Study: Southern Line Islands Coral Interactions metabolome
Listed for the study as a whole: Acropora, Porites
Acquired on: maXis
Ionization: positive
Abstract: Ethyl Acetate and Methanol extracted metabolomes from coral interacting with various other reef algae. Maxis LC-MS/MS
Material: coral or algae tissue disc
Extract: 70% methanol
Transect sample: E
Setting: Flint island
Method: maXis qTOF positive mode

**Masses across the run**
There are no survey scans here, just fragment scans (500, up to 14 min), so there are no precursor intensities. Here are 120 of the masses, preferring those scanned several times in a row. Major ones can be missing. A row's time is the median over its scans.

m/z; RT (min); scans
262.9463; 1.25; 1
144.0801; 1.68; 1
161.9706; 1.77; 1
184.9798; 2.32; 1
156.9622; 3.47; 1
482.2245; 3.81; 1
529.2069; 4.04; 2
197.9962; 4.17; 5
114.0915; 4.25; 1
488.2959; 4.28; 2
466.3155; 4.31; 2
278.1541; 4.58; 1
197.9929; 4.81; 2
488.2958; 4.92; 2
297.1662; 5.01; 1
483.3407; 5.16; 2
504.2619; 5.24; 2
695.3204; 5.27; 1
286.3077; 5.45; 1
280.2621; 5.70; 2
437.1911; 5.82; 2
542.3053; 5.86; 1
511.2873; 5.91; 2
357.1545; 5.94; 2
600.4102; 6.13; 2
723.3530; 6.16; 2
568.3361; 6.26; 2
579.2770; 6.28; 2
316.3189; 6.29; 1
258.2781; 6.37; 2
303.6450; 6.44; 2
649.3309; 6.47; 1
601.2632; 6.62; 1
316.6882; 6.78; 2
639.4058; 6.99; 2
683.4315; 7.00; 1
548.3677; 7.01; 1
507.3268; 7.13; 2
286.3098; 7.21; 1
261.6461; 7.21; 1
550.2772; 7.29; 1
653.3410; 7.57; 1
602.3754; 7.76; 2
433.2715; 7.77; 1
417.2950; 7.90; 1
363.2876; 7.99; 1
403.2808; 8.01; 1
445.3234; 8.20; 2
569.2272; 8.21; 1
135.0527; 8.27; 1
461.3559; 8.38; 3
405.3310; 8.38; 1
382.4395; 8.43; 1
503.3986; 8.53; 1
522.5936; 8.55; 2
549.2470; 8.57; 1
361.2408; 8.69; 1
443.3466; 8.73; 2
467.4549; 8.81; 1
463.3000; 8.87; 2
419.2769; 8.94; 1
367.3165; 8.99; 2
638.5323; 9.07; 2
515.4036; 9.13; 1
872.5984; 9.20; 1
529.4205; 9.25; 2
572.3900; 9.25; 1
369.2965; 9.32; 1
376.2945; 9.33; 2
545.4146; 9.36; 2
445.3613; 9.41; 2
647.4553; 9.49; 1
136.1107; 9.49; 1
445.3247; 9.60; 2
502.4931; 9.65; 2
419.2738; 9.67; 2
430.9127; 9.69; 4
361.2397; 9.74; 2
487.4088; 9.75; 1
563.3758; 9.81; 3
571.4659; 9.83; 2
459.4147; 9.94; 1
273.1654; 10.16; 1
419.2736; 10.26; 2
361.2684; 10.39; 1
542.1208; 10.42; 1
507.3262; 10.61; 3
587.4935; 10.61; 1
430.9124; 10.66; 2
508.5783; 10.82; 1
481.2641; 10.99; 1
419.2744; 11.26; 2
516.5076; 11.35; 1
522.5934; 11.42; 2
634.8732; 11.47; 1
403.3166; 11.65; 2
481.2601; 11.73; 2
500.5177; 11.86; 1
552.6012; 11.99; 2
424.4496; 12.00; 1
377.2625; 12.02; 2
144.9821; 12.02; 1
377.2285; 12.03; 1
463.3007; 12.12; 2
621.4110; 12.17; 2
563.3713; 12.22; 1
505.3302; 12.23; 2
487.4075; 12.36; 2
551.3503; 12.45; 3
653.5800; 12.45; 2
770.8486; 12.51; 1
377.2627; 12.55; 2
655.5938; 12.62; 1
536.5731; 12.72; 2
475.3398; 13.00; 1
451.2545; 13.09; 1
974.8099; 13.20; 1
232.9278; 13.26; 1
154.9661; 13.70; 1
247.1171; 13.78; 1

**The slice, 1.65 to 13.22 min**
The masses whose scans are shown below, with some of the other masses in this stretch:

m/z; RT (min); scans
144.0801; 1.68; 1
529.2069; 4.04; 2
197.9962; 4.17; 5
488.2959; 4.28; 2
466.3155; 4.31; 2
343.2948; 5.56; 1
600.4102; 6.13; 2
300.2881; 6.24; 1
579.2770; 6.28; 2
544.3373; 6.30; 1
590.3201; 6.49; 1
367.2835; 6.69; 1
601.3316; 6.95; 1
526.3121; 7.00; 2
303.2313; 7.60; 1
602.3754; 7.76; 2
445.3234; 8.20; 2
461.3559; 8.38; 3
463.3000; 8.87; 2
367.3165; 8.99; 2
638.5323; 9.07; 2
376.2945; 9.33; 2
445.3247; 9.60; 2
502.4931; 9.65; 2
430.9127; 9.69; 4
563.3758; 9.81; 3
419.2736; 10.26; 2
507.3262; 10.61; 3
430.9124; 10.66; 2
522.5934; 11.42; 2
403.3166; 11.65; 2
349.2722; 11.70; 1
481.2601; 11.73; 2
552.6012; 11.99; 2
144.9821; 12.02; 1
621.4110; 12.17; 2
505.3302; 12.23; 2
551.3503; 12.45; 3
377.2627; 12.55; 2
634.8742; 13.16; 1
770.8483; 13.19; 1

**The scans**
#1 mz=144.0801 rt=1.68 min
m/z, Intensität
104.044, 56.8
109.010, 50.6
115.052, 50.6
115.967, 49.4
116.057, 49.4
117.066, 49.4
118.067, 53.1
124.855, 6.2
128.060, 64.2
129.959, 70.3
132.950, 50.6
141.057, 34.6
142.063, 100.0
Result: Ion formula probably C10H10N+. This scan alone may not settle the call. Much of the strong signal is not assigned to this ion.

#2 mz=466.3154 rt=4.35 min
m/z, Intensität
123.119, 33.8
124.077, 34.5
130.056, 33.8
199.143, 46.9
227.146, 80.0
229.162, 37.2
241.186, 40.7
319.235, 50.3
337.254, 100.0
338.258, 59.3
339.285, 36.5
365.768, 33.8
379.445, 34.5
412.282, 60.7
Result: Ion formula probably C26H44NO6+.

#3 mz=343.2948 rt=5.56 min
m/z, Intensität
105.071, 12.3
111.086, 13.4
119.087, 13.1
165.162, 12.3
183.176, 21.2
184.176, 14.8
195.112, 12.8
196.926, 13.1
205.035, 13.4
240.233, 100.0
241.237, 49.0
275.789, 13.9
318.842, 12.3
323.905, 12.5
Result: Ion formula probably C19H39N2O3+. Much of the strong signal is not assigned to this ion.

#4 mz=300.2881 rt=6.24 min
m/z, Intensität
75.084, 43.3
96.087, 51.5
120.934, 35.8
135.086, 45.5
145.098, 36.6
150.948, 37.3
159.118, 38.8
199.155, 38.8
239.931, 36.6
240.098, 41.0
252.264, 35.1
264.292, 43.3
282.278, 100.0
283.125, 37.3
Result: Ion formula probably C18H38NO2+. Much of the strong signal is not assigned to this ion.

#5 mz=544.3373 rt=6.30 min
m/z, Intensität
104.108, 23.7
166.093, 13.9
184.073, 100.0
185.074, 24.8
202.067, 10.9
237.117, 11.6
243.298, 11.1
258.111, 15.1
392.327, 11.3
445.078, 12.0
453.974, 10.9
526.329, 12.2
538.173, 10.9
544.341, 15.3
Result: Ion formula probably C28H51NO7P+. Likely class: Glycerophospholipids.

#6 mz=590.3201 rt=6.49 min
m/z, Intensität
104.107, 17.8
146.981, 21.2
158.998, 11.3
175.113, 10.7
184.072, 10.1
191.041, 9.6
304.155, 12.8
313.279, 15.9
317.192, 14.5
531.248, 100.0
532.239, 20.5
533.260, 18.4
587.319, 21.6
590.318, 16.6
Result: Likely the lipid LPC 22:6 (C30H50NO7P, [M+Na]+).

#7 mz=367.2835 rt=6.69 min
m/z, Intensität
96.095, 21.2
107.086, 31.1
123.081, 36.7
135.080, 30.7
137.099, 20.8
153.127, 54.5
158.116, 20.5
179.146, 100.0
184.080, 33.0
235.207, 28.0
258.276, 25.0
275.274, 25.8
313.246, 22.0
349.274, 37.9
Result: Ion formula probably C22H39O4+. Much of the strong signal is not assigned to this ion.

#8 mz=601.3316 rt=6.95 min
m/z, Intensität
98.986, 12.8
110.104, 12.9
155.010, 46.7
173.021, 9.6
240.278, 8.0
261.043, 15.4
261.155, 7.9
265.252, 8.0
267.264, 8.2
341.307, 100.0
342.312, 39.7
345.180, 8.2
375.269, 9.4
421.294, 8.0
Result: Tentatively the lipid LPI 18:0 (C27H53O12P, [M+H]+).

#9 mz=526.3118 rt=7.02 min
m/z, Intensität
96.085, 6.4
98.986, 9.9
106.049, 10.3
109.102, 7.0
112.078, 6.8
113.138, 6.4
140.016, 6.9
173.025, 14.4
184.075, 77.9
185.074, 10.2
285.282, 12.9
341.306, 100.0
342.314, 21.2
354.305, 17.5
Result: Tentatively the lipid LPS 18:0 (C24H48NO9P, [M+H]+).

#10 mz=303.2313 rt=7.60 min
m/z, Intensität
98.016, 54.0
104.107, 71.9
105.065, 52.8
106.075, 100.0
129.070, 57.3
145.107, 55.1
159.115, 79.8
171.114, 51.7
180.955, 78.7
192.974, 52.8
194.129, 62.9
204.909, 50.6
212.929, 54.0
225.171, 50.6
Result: Ion formula probably C20H31O2+. Much of the strong signal is not assigned to this ion.

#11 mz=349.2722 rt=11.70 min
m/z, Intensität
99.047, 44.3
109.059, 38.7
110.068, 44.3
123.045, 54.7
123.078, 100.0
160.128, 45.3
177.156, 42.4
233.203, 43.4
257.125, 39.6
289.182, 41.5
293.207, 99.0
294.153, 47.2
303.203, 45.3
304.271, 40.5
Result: Ion formula probably C22H37O3+. This scan alone may not settle the call. Much of the strong signal is not assigned to this ion.

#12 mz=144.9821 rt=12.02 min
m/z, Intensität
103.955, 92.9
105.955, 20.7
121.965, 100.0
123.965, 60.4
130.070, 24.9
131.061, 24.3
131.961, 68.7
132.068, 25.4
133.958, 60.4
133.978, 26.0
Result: Likely inorganic or metal-containing ion.

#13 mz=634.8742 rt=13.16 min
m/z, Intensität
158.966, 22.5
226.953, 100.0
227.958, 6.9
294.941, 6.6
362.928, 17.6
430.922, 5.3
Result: Likely salt cluster ion.

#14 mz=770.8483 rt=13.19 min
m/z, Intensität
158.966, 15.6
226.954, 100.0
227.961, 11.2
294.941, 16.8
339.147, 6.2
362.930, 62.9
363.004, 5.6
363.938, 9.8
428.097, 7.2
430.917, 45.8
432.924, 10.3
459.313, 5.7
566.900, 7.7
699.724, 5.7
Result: Likely salt cluster ion. This scan alone may not settle the call.

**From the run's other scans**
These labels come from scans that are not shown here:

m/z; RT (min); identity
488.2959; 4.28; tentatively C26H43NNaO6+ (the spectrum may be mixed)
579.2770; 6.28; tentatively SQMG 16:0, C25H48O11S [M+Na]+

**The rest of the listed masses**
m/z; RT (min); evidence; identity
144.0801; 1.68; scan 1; tentatively C10H10N+ (the spectrum may be mixed)
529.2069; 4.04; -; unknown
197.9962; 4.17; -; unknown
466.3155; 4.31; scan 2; tentatively C26H44NO6+
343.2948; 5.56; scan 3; tentatively C19H39N2O3+ (the spectrum may be mixed)
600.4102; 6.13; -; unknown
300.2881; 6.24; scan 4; tentatively C18H38NO2+ (the spectrum may be mixed)
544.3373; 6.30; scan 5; tentatively C28H51NO7P+
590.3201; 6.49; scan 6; likely LPC 22:6, C30H50NO7P [M+Na]+
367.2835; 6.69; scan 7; tentatively C22H39O4+ (the spectrum may be mixed)
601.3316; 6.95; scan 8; tentatively LPI 18:0, C27H53O12P [M+H]+
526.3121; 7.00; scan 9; tentatively LPS 18:0, C24H48NO9P [M+H]+
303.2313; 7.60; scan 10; tentatively C20H31O2+ (the spectrum may be mixed)
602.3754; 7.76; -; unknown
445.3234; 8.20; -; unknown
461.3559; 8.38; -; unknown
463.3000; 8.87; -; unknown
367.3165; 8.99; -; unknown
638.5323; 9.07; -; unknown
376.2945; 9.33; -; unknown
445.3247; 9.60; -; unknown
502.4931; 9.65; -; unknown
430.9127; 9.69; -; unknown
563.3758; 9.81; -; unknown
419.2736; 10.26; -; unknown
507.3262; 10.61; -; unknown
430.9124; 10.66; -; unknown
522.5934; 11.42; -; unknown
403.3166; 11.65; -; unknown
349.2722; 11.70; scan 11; tentatively C22H37O3+ (the spectrum may be mixed)
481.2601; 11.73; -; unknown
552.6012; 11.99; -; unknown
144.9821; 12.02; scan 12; probably an inorganic or metal-containing ion
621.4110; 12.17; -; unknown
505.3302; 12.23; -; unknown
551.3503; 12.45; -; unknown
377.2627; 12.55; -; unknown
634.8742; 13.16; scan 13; probably a salt cluster ion
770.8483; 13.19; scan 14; probably a salt cluster ion